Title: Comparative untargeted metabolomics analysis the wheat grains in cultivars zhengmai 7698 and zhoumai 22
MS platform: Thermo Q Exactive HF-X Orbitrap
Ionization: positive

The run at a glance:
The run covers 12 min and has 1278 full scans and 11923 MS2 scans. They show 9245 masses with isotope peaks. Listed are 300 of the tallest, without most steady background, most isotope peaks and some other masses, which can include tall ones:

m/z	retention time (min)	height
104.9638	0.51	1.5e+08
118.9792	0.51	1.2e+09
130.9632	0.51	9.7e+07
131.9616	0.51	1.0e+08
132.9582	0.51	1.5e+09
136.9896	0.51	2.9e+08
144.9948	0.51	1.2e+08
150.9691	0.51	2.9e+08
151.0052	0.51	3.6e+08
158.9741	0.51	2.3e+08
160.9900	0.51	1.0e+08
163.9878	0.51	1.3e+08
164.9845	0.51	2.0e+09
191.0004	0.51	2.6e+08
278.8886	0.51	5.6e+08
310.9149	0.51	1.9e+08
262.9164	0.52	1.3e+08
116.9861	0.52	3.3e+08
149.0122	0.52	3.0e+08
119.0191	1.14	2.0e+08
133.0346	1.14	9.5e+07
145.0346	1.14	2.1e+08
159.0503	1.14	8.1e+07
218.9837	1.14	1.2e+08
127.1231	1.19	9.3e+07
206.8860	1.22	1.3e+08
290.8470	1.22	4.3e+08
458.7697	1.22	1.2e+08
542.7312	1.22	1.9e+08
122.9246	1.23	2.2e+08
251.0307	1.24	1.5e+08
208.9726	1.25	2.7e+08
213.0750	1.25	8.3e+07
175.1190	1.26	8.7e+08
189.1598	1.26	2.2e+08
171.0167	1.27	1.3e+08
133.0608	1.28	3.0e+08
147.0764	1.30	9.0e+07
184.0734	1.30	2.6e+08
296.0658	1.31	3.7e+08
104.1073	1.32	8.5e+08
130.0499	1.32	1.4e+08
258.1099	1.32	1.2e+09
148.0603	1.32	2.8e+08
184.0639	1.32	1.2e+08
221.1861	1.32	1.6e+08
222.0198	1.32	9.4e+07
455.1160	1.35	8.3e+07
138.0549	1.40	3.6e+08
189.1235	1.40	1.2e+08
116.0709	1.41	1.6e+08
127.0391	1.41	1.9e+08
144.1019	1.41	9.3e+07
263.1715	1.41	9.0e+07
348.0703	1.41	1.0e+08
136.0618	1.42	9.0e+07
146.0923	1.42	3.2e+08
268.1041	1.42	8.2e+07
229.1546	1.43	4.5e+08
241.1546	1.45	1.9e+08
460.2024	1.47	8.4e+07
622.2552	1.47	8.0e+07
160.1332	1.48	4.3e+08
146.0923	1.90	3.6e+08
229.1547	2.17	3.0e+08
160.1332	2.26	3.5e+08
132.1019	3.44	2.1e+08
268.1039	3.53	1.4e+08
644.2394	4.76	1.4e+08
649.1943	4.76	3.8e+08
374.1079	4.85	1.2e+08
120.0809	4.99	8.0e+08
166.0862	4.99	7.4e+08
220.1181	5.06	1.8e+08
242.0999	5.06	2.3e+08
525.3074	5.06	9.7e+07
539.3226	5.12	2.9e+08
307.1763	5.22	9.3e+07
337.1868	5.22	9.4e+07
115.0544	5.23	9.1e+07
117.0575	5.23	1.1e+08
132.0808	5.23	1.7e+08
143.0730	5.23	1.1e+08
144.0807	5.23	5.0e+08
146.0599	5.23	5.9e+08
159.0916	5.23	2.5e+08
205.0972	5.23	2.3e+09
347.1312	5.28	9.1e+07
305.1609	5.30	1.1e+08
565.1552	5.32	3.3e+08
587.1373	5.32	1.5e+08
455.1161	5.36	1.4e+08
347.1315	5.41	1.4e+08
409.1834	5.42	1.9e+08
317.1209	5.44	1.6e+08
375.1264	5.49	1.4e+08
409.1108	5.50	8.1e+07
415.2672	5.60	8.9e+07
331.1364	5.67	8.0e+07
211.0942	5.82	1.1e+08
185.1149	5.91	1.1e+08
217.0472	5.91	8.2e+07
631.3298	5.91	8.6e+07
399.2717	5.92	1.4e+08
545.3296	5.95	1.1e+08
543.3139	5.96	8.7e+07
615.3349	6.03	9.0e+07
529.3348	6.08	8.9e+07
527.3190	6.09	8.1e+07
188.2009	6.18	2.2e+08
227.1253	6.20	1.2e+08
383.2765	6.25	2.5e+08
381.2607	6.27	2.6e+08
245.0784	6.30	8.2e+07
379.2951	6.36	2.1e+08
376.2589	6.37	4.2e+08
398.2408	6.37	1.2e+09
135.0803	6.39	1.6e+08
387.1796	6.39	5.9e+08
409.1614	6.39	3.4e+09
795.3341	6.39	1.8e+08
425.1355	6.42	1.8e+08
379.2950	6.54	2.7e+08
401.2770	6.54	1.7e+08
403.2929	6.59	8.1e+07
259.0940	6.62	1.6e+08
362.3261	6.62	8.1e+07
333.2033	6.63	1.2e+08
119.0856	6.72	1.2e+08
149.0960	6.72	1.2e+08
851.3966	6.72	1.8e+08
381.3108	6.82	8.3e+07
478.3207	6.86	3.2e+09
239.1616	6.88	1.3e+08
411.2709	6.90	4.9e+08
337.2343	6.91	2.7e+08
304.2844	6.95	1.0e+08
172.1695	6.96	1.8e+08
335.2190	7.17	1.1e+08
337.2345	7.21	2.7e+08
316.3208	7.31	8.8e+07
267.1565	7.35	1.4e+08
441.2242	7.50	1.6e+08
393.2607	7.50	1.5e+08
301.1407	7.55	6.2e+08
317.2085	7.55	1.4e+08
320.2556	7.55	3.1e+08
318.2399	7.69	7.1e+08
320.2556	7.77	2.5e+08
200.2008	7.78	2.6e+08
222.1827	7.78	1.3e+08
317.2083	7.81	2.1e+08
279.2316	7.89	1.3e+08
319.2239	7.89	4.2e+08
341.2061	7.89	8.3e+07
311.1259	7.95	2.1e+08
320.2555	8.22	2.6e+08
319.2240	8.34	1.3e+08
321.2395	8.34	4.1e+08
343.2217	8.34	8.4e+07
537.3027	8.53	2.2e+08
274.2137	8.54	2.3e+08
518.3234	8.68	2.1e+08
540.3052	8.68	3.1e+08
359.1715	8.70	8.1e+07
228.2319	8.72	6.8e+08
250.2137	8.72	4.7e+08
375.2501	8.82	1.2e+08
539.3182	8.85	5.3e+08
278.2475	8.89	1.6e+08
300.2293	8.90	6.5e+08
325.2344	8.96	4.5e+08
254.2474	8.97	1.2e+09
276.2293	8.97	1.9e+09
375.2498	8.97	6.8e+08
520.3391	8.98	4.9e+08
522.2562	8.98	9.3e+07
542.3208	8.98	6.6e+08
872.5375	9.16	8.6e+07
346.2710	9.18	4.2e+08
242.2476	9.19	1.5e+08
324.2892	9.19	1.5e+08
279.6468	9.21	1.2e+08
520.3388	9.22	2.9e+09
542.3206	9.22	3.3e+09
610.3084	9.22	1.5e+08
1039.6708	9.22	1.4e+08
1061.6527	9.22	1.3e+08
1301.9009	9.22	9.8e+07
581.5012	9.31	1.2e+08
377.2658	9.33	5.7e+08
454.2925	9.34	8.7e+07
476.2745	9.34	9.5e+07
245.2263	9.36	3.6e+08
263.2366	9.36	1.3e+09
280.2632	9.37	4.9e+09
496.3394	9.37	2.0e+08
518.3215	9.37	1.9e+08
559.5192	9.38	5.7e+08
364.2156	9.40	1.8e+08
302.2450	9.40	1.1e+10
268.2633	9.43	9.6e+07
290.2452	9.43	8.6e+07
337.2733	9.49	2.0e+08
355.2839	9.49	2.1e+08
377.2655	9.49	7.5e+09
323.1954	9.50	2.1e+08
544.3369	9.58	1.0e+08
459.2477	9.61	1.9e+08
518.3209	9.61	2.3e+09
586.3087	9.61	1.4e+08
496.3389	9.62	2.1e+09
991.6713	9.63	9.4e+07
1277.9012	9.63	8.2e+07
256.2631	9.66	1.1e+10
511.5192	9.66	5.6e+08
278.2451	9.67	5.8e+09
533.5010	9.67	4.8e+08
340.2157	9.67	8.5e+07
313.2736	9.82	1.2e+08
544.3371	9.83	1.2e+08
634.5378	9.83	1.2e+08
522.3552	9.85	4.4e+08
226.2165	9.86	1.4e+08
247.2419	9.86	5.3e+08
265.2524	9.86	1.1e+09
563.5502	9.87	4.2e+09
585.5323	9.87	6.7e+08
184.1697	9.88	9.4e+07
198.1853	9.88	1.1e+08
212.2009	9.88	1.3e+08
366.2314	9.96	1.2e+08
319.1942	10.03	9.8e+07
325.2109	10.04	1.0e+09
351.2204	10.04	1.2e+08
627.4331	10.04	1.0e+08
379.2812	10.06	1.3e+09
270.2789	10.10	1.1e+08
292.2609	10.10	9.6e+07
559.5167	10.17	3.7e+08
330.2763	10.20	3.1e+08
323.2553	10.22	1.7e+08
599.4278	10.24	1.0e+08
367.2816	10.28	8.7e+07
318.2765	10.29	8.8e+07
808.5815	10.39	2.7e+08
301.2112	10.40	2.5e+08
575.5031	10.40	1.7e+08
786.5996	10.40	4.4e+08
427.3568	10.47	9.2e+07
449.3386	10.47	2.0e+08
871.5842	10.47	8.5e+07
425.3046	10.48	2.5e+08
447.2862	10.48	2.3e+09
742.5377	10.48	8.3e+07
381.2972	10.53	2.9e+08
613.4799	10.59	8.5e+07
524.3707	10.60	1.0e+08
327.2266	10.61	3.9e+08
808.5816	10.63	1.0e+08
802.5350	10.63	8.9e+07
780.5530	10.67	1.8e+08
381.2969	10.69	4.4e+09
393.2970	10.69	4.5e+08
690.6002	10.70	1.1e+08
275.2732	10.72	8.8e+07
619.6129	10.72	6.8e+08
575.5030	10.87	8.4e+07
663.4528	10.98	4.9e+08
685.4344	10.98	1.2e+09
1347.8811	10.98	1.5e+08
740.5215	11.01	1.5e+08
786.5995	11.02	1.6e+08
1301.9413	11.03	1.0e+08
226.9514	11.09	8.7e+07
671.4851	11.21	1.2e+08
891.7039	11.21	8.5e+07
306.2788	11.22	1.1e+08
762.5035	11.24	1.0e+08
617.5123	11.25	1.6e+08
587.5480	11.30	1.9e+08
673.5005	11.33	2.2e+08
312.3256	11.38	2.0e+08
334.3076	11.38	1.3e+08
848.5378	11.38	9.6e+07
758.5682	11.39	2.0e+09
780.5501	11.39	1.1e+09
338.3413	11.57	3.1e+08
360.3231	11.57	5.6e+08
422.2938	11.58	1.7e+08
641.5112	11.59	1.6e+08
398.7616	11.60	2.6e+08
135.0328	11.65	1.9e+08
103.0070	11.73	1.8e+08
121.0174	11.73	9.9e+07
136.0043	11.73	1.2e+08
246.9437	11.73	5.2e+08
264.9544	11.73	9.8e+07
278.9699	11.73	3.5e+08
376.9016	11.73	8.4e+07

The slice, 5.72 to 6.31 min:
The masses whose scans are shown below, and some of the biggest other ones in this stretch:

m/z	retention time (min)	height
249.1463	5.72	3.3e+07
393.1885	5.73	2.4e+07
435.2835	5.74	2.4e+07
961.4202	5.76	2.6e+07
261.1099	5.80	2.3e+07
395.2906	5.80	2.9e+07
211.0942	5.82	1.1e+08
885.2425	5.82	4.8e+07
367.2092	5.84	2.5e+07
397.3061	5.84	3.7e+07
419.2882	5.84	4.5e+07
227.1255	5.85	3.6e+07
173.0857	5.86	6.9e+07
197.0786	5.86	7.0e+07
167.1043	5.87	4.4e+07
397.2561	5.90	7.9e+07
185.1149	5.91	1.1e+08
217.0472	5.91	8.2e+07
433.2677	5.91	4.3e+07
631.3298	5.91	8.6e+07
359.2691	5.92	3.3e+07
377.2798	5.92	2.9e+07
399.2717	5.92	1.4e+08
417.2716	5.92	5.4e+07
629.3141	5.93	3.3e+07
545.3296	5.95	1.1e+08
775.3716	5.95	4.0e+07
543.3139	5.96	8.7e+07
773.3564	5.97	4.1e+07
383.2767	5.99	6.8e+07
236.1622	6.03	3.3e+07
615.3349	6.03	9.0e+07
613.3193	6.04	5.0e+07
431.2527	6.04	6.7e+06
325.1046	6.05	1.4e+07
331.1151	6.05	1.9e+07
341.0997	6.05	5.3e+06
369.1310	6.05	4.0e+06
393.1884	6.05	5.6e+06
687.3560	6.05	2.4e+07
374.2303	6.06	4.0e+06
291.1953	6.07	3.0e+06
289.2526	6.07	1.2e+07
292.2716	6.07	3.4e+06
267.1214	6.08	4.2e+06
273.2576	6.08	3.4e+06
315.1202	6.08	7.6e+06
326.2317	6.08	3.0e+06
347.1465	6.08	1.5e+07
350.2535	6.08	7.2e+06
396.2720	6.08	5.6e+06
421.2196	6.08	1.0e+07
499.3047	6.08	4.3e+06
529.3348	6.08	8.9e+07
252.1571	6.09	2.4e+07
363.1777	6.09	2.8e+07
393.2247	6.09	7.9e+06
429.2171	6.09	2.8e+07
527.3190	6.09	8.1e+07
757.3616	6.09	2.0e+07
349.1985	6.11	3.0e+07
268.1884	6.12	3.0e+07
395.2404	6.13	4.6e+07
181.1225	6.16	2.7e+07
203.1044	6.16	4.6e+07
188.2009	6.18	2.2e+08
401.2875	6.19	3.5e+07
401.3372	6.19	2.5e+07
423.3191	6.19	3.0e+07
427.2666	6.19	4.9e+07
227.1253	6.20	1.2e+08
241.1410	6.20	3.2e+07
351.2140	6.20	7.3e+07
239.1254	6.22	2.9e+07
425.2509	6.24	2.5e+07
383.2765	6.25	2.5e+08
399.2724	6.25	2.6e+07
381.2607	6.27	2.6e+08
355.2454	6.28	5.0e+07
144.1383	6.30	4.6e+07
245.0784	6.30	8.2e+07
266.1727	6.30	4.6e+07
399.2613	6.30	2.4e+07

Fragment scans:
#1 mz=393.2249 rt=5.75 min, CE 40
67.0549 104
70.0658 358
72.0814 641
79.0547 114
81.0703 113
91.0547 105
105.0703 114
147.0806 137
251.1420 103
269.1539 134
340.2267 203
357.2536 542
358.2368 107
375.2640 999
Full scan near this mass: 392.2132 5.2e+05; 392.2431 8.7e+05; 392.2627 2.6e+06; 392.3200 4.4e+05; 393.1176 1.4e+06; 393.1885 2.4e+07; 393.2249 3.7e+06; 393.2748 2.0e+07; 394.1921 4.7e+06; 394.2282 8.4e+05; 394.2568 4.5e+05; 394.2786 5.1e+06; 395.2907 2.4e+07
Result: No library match. No confident formula. Low-mass fragments fit 105.0703 C8H9+, 91.0547 C7H7+, 81.0703 C6H9+, 79.0547 C6H7+, 72.0814 C4H10N+, 70.0658 C4H8N+, 67.0549 C5H7+. The spectrum may be mixed.

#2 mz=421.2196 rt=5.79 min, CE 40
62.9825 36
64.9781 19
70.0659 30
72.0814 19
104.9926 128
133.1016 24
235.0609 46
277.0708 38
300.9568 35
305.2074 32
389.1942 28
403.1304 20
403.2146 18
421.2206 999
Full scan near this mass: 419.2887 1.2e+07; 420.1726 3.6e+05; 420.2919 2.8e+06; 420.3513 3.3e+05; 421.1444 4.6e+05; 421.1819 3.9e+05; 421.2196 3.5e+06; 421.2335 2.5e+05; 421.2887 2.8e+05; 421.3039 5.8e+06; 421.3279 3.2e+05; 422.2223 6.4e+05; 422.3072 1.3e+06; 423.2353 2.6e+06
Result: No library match. No confident formula. Low-mass fragments fit 133.1016 C10H13+, 72.0814 C4H10N+, 70.0659 C4H8N+. The spectrum may be mixed.

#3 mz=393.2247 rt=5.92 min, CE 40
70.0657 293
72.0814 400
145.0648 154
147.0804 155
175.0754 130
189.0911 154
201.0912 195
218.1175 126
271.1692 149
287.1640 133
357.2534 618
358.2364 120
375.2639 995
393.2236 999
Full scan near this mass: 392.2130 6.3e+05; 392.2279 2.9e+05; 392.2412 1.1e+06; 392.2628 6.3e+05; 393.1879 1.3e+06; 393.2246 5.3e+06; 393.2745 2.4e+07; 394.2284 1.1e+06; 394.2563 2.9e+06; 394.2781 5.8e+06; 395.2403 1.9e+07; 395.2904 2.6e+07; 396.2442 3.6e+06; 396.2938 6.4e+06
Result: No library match. No confident formula. Low-mass fragments fit 72.0814 C4H10N+, 70.0657 C4H8N+. The spectrum may be mixed.

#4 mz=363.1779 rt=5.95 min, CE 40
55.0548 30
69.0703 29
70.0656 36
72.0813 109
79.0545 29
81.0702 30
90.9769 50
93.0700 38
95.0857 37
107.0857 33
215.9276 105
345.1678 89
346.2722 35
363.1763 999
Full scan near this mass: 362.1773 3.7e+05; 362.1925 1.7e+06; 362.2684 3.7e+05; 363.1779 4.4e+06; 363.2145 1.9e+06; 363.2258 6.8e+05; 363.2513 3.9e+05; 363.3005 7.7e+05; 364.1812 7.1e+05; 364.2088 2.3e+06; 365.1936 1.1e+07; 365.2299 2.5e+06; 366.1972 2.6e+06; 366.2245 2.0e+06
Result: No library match. No confident formula. Losses from the precursor: H2O to 345.1678. Low-mass fragments fit 107.0857 C8H11+, 95.0857 C7H11+, 93.0700 C7H9+, 81.0702 C6H9+, 79.0545 C6H7+, 72.0813 C4H10N+, 70.0656 C4H8N+, 69.0703 C5H9+, 55.0548 C4H7+.

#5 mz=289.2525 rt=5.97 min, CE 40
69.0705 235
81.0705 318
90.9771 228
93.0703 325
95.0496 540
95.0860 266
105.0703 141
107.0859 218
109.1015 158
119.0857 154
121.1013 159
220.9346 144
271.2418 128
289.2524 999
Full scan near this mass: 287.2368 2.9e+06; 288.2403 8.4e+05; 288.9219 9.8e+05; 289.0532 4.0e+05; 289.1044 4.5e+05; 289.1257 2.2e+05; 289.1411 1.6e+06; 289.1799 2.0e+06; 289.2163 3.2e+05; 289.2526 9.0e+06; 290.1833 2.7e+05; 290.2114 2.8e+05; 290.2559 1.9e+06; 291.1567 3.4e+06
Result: The ion is C20H33O+.
Fragment ions: m/z 289.2524 C20H33O+ precursor | m/z 271.2418 C20H31+ (loss of H2O) | m/z 121.1013 C9H13+ | m/z 119.0857 C9H11+ | m/z 109.1015 C8H13+ | m/z 107.0859 C8H11+ | m/z 105.0703 C8H9+ | m/z 95.0860 C7H11+ | m/z 95.0496 C6H7O+ | m/z 93.0703 C7H9+ | m/z 81.0705 C6H9+ | m/z 69.0705 C5H9+

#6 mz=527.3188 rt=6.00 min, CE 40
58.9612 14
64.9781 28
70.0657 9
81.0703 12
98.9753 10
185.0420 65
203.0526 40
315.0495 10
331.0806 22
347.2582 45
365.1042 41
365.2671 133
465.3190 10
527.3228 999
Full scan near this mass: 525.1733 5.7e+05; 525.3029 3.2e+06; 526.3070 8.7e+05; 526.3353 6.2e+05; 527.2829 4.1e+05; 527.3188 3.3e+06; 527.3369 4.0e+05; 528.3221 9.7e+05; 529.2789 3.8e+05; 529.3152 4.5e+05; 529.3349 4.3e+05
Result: C26H48NaO9+; most likely C26H48O9 as [M+Na]+. No structure assigned.
Fragment ions: m/z 527.3228 C26H48NaO9+ precursor | m/z 465.3190 C25H46NaO6+ (loss of CH2O3) | m/z 365.2671 C20H38NaO4+ | m/z 347.2582 C20H36NaO3+ | m/z 203.0526 C6H12NaO6+ | m/z 185.0420 C6H10NaO5+ | m/z 81.0703 C6H9+

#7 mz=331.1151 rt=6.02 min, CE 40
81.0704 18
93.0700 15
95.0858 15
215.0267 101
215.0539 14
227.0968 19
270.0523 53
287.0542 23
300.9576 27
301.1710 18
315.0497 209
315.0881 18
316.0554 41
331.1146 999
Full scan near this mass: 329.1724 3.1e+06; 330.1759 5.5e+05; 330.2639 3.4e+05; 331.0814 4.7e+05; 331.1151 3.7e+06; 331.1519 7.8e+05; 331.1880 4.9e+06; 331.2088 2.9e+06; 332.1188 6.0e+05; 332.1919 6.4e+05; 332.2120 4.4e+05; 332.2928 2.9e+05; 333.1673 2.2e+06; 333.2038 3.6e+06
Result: Ion formula probably C16H20NaO6+. The spectrum may be mixed.

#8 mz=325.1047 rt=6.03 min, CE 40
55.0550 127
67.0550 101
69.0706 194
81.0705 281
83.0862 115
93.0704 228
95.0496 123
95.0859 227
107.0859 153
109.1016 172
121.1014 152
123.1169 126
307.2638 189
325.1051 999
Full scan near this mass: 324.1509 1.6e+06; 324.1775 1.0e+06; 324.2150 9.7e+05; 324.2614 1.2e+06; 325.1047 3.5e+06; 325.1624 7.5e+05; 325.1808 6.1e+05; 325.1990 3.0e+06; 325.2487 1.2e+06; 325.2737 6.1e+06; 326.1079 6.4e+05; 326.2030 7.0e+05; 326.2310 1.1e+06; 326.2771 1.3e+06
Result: C17H18NaO5+; most likely C17H18O5 as [M+Na]+. No structure assigned. The spectrum may be mixed.
Fragment ions: m/z 325.1051 C17H18NaO5+ precursor | m/z 123.1169 C9H15+ | m/z 121.1014 C9H13+ | m/z 109.1016 C8H13+ | m/z 107.0859 C8H11+ | m/z 95.0859 C7H11+ | m/z 95.0496 C6H7O+ | m/z 93.0704 C7H9+ | m/z 83.0862 C6H11+ | m/z 81.0705 C6H9+ | m/z 69.0706 C5H9+ | m/z 67.0550 C5H7+ | m/z 55.0550 C4H7+

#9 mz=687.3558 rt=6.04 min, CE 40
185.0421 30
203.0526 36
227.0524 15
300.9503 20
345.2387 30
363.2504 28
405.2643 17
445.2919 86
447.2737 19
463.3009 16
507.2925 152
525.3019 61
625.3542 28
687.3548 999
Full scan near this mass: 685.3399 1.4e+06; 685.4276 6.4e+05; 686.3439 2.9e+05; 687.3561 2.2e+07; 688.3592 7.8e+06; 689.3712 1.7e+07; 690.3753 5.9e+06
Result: C32H56NaO14+; most likely C32H56O14 as [M+Na]+. No structure assigned.
Fragment ions: m/z 687.3548 C32H56NaO14+ precursor | m/z 507.2925 C26H44NaO8+ | m/z 447.2737 C24H40NaO6+ | m/z 445.2919 C25H42NaO5+ | m/z 405.2643 C24H37O5+ | m/z 363.2504 C20H36NaO4+ | m/z 227.0524 C8H12NaO6+ | m/z 203.0526 C6H12NaO6+ | m/z 185.0421 C6H10NaO5+

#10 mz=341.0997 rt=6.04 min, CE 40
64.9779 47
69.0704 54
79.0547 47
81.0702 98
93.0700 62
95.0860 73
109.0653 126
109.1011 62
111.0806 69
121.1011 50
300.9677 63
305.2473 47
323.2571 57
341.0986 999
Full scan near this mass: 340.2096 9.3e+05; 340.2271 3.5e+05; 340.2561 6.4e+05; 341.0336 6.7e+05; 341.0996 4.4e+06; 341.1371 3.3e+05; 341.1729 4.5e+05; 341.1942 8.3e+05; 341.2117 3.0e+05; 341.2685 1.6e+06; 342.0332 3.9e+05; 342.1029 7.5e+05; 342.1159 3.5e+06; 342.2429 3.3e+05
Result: C17H18NaO6+; most likely C17H18O6 as [M+Na]+. No structure assigned. The spectrum may be mixed.
Fragment ions: m/z 341.0986 C17H18NaO6+ precursor | m/z 121.1011 C9H13+ | m/z 111.0806 C7H11O+ | m/z 109.1011 C8H13+ | m/z 109.0653 C7H9O+ | m/z 95.0860 C7H11+ | m/z 93.0700 C7H9+ | m/z 81.0702 C6H9+ | m/z 79.0547 C6H7+ | m/z 69.0704 C5H9+

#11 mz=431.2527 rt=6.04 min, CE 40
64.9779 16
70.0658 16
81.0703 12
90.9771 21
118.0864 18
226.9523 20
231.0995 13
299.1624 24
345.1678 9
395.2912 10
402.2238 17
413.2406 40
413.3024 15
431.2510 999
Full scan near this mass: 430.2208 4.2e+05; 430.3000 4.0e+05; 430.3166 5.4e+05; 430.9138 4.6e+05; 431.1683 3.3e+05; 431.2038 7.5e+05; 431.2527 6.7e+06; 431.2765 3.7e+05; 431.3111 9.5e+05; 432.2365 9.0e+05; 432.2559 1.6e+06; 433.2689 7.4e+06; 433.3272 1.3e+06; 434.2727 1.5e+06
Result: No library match. No confident formula. Low-mass fragments fit 118.0864 C5H12NO2+, 81.0703 C6H9+, 70.0658 C4H8N+.

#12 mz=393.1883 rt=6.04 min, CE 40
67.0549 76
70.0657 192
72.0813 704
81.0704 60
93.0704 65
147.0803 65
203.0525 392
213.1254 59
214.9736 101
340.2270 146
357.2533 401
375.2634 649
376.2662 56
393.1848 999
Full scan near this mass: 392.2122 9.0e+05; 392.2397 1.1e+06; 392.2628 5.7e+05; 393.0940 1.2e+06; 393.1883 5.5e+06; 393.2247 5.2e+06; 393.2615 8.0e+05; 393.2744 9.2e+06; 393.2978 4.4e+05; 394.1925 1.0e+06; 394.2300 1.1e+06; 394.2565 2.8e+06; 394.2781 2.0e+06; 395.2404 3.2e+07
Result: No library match. No confident formula. Low-mass fragments fit 93.0704 C7H9+, 81.0704 C6H9+, 72.0813 C4H10N+, 70.0657 C4H8N+, 67.0549 C5H7+. The spectrum may be mixed.

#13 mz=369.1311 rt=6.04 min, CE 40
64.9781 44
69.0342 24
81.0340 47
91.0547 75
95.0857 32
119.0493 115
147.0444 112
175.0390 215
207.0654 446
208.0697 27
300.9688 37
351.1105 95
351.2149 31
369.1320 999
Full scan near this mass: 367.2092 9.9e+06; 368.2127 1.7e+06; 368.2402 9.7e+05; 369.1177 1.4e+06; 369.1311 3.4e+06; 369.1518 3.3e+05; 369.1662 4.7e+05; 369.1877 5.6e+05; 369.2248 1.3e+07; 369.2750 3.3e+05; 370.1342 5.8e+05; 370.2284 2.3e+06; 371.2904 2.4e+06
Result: Ion formula probably C19H22NaO6+. The call may need more than this one scan. The spectrum may be mixed.
Fragment ions: m/z 369.1320 C19H22NaO6+ precursor | m/z 207.0654 C11H11O4+ | m/z 175.0390 C10H7O3+ | m/z 147.0444 C9H7O2+ | m/z 119.0493 C8H7O+ | m/z 95.0857 C7H11+ | m/z 91.0547 C7H7+ | m/z 81.0340 C5H5O+ | m/z 69.0342 C4H5O+
Ranked candidates for C19H22O6 [M+Na]+: 0.06 CCC(C)C(=O)OC1c2c(ccc3ccc(=O)oc23)OC(C)(C)C1O | 0.03 CC(C)CC(=O)OC1c2c(ccc3ccc(=O)oc23)OC(C)(C)C1O | 0.03 CCC(C)C(=O)OC1C(O)c2c(ccc3ccc(=O)oc23)OC1(C)C | 0.88 none of these

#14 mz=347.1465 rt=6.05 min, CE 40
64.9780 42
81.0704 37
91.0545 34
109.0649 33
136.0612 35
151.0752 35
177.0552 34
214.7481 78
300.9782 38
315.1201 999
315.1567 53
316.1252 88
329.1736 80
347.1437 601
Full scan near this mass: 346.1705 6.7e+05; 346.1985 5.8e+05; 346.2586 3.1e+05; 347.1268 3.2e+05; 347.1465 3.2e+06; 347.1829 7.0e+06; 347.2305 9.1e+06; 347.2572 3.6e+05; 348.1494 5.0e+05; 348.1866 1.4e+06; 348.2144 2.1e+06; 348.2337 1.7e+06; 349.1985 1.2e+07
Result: C17H24NaO6+; most likely C17H24O6 as [M+Na]+. No structure assigned. The spectrum may be mixed.
Fragment ions: m/z 347.1437 C17H24NaO6+ precursor | m/z 315.1201 C16H20NaO5+ (loss of CH4O)

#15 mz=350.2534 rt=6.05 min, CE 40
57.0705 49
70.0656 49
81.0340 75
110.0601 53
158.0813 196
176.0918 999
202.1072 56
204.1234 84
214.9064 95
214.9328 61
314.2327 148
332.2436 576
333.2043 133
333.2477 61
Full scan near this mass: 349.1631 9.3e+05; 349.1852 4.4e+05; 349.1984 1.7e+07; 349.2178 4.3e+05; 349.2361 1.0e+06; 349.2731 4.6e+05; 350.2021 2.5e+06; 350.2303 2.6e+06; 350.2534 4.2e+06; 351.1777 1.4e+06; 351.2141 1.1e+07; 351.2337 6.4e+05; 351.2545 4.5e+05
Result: C17H36NO6+; most likely C17H35NO6 as [M+H]+. No structure assigned. The spectrum may be mixed.
Fragment ions: m/z 332.2436 C17H34NO5+ (loss of H2O) | m/z 314.2327 C17H32NO4+ (loss of 2 H2O) | m/z 204.1234 C9H18NO4+ | m/z 176.0918 C7H14NO4+ | m/z 158.0813 C7H12NO3+ | m/z 110.0601 C6H8NO+ | m/z 81.0340 C5H5O+ | m/z 70.0656 C4H8N+ | m/z 57.0705 C4H9+
Ranked candidates for C17H35NO6 [M+H]+: 0.10 CCCCCCCCOCCCN1C(O)C(O)C(O)C(O)C1CO (in silico) | 0.90 none of these

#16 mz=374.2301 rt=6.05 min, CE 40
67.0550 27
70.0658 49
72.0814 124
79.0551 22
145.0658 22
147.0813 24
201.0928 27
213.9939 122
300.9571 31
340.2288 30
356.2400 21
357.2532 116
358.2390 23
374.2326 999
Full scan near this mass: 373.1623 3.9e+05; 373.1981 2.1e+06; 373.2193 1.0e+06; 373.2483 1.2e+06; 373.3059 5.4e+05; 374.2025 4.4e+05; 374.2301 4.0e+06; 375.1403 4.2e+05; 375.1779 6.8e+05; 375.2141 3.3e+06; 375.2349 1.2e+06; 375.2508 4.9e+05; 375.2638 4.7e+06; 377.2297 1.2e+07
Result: Ion formula probably C20H33NNaO4+. This ion alone may not settle the call.

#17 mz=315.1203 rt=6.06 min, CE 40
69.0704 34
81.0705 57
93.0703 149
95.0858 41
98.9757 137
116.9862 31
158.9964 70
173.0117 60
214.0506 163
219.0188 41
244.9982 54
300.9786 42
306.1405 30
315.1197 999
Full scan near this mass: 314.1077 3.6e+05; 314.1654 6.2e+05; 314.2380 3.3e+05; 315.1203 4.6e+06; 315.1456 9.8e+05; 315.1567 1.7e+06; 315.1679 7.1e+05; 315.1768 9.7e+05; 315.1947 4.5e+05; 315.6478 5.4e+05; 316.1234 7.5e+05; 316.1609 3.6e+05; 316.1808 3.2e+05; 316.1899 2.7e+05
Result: Ion formula probably C16H20NaO5+. This ion alone may not settle the call. The spectrum may be mixed.

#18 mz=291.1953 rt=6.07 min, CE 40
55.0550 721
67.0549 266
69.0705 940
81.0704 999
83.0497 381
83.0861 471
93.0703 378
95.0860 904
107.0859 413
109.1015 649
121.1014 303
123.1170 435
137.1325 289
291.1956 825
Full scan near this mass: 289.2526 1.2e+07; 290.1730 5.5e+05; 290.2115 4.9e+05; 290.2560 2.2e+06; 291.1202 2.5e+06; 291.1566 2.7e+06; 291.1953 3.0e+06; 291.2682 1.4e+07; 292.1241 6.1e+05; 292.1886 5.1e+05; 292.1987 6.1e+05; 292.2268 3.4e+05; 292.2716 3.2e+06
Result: The ion is C18H27O3+.
Fragment ions: m/z 291.1956 C18H27O3+ precursor | m/z 137.1325 C10H17+ | m/z 123.1170 C9H15+ | m/z 121.1014 C9H13+ | m/z 109.1015 C8H13+ | m/z 107.0859 C8H11+ | m/z 95.0860 C7H11+ | m/z 93.0703 C7H9+ | m/z 83.0861 C6H11+ | m/z 83.0497 C5H7O+ | m/z 81.0704 C6H9+ | m/z 69.0705 C5H9+ | m/z 67.0549 C5H7+ | m/z 55.0550 C4H7+

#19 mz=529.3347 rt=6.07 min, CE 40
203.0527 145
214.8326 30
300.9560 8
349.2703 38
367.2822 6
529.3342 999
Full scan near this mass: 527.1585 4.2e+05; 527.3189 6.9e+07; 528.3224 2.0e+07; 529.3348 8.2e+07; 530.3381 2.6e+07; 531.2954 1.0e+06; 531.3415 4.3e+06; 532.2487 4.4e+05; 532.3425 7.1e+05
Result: Ion formula probably C26H50NaO9+.
Fragment ions: m/z 529.3342 C26H50NaO9+ precursor | m/z 203.0527 C6H12NaO6+
Ranked candidates for C26H50O9 [M+Na]+: 0.13 CC(CO)CCCC(C)(CCCC(C)CCC(=O)C(C)CCO)OC1OC(CO)C(O)C(O)C1O (in silico) | 0.87 none of these

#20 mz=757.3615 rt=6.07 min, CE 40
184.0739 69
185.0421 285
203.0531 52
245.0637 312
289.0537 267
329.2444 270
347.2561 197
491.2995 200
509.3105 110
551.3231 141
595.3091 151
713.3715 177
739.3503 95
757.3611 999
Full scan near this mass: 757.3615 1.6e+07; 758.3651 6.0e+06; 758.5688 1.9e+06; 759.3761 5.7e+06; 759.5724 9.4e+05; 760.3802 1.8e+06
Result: C35H58NaO16+; most likely C35H58O16 as [M+Na]+. No structure assigned.
Fragment ions: m/z 757.3611 C35H58NaO16+ precursor | m/z 739.3503 C35H56NaO15+ (loss of H2O) | m/z 713.3715 C34H58NaO14+ (loss of CO2) | m/z 595.3091 C29H48NaO11+ | m/z 347.2561 C20H36NaO3+ | m/z 329.2444 C20H34NaO2+ | m/z 289.0537 C9H14NaO9+ | m/z 245.0637 C8H14NaO7+ | m/z 203.0531 C6H12NaO6+ | m/z 185.0421 C6H10NaO5+
Ranked candidates for C35H58O16 [M+Na]+: 0.16 C=CC(C)(CCC=C(C)CCC=C(C)CCC(OC1OC(CO)C(O)C(O)C1O)C(C)(C)O)OC1OC(COC(=O)CC(=O)O)C(O)C(O)C1O (in silico) | 0.84 none of these

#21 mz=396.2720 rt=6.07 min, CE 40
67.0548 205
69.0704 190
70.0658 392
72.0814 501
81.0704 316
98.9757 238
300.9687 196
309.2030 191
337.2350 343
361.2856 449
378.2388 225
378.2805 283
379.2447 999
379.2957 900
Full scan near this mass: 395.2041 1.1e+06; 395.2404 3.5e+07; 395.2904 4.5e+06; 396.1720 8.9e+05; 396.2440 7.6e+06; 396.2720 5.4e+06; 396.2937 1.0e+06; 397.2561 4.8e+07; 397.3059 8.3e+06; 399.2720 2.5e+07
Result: Ion formula probably C20H39NNaO5+. This ion alone may not settle the call. The spectrum may be mixed.
Fragment ions: m/z 379.2447 C20H36NaO5+ (loss of NH3) | m/z 337.2350 C18H34NaO4+ (loss of C2H5NO) | m/z 309.2030 C16H30NaO4+ (loss of C4H9NO) | m/z 81.0704 C6H9+ | m/z 72.0814 C4H10N+ | m/z 70.0658 C4H8N+ | m/z 69.0704 C5H9+ | m/z 67.0548 C5H7+

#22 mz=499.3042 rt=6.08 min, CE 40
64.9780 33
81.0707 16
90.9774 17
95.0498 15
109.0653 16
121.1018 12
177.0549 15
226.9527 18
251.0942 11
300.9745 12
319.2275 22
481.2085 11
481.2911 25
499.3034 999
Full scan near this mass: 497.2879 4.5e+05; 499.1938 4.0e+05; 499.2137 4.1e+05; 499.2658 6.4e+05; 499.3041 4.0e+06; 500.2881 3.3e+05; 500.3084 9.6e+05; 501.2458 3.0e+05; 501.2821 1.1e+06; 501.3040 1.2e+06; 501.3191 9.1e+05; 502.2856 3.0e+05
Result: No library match. No confident formula. Low-mass fragments fit 121.1018 C9H13+, 109.0653 C7H9O+, 95.0498 C6H7O+, 81.0707 C6H9+.

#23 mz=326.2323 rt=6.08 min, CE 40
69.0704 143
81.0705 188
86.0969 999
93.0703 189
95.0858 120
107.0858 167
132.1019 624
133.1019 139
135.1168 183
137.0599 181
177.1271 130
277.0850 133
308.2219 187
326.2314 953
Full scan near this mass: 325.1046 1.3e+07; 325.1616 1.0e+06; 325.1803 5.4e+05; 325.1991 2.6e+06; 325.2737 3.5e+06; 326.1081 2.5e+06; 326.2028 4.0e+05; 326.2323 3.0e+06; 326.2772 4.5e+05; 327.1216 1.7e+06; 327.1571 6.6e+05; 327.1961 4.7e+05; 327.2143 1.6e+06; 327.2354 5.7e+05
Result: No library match. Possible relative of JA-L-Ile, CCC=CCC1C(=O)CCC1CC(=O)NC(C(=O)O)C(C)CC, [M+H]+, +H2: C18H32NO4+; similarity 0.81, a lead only. Ranked ion formulas (unconfirmed): C18H32NO4+, score 0.96. The first would be C18H31NO4 as [M+H]+. Under C18H32NO4+: peaks explained: 308.2219 C18H30NO3+, 177.1271 C12H17O+, 137.0599 C8H9O2+, 135.1168 C10H15+, 133.1019 C10H13+, 132.1019 C6H14NO2+, 107.0858 C8H11+, 95.0858 C7H11+, 93.0703 C7H9+, 86.0969 C5H12N+, 81.0705 C6H9+, 69.0704 C5H9+. The spectrum may be mixed.

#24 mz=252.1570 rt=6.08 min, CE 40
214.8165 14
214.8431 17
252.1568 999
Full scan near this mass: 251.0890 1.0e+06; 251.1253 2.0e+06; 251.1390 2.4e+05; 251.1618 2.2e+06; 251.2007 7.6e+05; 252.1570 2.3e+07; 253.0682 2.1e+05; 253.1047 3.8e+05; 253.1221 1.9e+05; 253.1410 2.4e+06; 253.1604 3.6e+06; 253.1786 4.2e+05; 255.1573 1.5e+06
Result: Ion formula probably C12H23NNaO3+. This ion alone may not settle the call.

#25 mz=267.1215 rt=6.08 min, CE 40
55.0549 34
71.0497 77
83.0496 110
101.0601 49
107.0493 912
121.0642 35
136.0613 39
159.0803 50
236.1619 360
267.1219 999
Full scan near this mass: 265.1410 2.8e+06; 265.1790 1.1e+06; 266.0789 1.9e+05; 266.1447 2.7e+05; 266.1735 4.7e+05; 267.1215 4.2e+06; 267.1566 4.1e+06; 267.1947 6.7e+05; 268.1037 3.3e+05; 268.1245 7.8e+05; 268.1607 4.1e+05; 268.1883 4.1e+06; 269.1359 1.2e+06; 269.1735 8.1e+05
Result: The ion is C14H19O5+.
Fragment ions: m/z 267.1219 C14H19O5+ precursor | m/z 159.0803 C11H11O+ | m/z 107.0493 C7H7O+ | m/z 101.0601 C5H9O2+ | m/z 83.0496 C5H7O+ | m/z 71.0497 C4H7O+

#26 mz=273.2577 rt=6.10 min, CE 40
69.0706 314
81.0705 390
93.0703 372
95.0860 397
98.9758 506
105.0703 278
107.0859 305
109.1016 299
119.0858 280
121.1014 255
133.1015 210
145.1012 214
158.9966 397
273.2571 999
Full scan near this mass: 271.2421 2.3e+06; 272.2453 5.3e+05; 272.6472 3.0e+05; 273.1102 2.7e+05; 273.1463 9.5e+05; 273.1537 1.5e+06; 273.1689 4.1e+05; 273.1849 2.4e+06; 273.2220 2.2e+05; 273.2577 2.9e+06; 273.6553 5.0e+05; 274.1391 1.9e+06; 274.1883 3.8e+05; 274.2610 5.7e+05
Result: The ion is C20H33+. The spectrum may be mixed.
Fragment ions: m/z 273.2571 C20H33+ precursor | m/z 145.1012 C11H13+ | m/z 133.1015 C10H13+ | m/z 121.1014 C9H13+ | m/z 119.0858 C9H11+ | m/z 109.1016 C8H13+ | m/z 107.0859 C8H11+ | m/z 105.0703 C8H9+ | m/z 95.0860 C7H11+ | m/z 93.0703 C7H9+ | m/z 81.0705 C6H9+ | m/z 69.0706 C5H9+

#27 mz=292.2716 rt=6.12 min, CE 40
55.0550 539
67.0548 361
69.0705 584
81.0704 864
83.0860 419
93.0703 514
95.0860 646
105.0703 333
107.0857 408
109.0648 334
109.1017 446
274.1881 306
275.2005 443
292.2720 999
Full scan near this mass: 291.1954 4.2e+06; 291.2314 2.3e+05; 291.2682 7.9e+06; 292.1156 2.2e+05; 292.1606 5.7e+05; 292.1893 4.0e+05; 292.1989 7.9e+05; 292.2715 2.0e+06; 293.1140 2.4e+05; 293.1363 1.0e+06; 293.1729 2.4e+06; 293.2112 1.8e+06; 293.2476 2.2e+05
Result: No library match. No confident formula. Low-mass fragments fit 83.0860 C6H11+, 81.0704 C6H9+, 69.0705 C5H9+, 67.0548 C5H7+, 55.0550 C4H7+. The spectrum may be mixed.

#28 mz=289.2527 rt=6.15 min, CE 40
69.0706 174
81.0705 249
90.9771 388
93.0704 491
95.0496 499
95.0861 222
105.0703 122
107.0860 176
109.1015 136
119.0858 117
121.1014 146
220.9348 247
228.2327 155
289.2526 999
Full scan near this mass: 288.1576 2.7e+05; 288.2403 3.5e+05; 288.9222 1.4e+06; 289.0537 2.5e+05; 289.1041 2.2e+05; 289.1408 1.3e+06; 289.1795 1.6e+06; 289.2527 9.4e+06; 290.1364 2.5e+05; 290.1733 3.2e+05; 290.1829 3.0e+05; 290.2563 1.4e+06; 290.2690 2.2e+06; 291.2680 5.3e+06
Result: The ion is C20H33O+.
Fragment ions: m/z 289.2526 C20H33O+ precursor | m/z 121.1014 C9H13+ | m/z 119.0858 C9H11+ | m/z 109.1015 C8H13+ | m/z 107.0860 C8H11+ | m/z 105.0703 C8H9+ | m/z 95.0861 C7H11+ | m/z 95.0496 C6H7O+ | m/z 93.0704 C7H9+ | m/z 81.0705 C6H9+ | m/z 69.0706 C5H9+

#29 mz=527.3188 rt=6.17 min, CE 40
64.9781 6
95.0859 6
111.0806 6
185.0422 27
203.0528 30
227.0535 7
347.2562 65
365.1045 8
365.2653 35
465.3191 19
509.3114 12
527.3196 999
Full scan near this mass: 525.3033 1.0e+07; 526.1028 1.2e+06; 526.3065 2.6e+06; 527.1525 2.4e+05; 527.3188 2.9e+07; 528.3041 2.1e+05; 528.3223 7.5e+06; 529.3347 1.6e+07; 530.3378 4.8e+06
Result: C26H48NaO9+; most likely C26H48O9 as [M+Na]+. No structure assigned.
Fragment ions: m/z 527.3196 C26H48NaO9+ precursor | m/z 509.3114 C26H46NaO8+ (loss of H2O) | m/z 465.3191 C25H46NaO6+ (loss of CH2O3) | m/z 347.2562 C20H36NaO3+ | m/z 227.0535 C8H12NaO6+ | m/z 203.0528 C6H12NaO6+ | m/z 185.0422 C6H10NaO5+ | m/z 111.0806 C7H11O+ | m/z 95.0859 C7H11+

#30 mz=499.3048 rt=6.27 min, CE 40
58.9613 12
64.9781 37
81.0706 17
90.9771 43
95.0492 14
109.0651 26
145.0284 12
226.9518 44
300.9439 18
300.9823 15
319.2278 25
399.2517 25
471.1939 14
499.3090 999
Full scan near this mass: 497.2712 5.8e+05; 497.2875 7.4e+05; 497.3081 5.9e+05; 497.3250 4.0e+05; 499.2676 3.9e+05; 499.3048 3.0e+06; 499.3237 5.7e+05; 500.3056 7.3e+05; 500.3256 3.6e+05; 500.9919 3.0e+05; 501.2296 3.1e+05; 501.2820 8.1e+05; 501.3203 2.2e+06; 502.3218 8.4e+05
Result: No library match. No confident formula. Low-mass fragments fit 109.0651 C7H9O+, 81.0706 C6H9+.

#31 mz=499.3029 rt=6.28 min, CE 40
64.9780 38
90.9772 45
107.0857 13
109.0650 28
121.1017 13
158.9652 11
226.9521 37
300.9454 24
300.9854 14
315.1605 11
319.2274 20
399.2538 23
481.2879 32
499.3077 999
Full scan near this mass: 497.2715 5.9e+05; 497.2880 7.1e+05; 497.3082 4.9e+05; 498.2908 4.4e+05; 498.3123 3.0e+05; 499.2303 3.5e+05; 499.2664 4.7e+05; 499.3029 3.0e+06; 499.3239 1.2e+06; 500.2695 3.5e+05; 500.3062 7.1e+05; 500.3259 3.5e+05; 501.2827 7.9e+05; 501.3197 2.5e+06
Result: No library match. No confident formula. Low-mass fragments fit 121.1017 C9H13+, 109.0650 C7H9O+, 107.0857 C8H11+.

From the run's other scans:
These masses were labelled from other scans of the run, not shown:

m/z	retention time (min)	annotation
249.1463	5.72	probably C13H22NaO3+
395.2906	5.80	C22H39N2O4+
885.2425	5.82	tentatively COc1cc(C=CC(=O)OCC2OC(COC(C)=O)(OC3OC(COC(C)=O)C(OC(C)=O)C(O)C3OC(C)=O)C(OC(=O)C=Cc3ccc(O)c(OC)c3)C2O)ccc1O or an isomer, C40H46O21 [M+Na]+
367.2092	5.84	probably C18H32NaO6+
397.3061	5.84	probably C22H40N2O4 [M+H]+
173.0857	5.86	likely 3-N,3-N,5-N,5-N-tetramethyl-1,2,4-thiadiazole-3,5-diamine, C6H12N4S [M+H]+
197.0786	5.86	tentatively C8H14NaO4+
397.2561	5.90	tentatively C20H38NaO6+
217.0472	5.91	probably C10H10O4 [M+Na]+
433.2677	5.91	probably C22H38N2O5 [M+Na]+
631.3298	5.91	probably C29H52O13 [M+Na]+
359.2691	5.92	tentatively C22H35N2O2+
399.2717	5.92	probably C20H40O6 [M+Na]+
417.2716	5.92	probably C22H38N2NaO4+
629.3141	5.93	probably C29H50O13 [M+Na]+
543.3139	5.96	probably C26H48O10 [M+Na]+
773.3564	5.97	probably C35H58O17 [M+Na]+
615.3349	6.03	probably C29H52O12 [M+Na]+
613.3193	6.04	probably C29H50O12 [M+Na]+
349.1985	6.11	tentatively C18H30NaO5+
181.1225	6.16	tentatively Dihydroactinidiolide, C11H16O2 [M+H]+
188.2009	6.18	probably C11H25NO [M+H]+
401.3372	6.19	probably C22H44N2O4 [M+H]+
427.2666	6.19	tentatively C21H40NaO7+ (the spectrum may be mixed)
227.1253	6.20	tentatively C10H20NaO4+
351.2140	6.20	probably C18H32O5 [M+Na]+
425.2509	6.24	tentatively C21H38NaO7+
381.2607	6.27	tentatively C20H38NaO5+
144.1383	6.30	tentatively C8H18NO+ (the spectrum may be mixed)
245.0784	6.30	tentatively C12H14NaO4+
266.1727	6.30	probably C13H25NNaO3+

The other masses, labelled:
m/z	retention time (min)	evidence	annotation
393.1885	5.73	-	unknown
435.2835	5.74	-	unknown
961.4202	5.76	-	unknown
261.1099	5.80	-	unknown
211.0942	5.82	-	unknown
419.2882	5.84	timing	probably [M+Na]+ of the molecule that gives 397.3061 (C22H40N2O4)
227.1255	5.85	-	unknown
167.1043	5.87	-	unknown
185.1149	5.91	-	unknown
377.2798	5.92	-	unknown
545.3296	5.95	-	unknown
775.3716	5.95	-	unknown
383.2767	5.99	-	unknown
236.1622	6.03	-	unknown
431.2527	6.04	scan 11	unknown
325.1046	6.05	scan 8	probably C17H18O5 [M+Na]+ (the spectrum may be mixed)
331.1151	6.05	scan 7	tentatively C16H20NaO6+ (the spectrum may be mixed)
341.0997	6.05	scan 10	probably C17H18O6 [M+Na]+ (the spectrum may be mixed)
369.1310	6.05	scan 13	tentatively C19H22NaO6+ (the spectrum may be mixed)
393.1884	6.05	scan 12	unknown
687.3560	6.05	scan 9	probably C32H56O14 [M+Na]+
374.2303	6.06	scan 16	tentatively C20H33NNaO4+
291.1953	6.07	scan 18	C18H27O3+
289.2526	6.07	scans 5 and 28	C20H33O+
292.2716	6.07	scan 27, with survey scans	probably an isotope peak of 291.2682
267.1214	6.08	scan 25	C14H19O5+
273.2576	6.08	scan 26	C20H33+ (the spectrum may be mixed)
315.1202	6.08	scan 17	tentatively C16H20NaO5+ (the spectrum may be mixed)
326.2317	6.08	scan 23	unknown
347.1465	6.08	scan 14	probably C17H24O6 [M+Na]+ (the spectrum may be mixed)
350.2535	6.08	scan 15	probably C17H35NO6 [M+H]+ (the spectrum may be mixed)
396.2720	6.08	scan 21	tentatively C20H39NNaO5+ (the spectrum may be mixed)
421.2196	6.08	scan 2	unknown
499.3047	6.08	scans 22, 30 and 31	unknown
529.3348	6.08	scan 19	tentatively C26H50NaO9+
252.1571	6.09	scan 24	tentatively C12H23NNaO3+
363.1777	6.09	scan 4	unknown
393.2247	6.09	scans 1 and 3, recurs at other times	unknown (perhaps background, or a peak's tail)
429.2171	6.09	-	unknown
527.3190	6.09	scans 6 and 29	probably C26H48O9 [M+Na]+
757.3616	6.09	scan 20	probably C35H58O16 [M+Na]+
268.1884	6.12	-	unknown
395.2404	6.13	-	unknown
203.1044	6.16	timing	probably [M+Na]+ of the molecule that gives 181.1225 (tentatively Dihydroactinidiolide)
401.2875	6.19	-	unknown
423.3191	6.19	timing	probably [M+Na]+ of the molecule that gives 401.3372 (C22H44N2O4)
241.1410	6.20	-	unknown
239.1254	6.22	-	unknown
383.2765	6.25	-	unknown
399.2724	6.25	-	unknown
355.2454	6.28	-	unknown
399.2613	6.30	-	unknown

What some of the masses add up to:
- At 5.84 min, 2 masses probably come from one molecule, C22H40N2O4: 397.3061 [M+H]+ and 419.2882 [M+Na]+.
- At 6.16 min, 2 masses probably come from one molecule, tentatively Dihydroactinidiolide (C11H16O2): 181.1225 [M+H]+ and 203.1044 [M+Na]+.
- At 6.19 min, 2 masses probably come from one molecule, C22H44N2O4: 401.3372 [M+H]+ and 423.3191 [M+Na]+.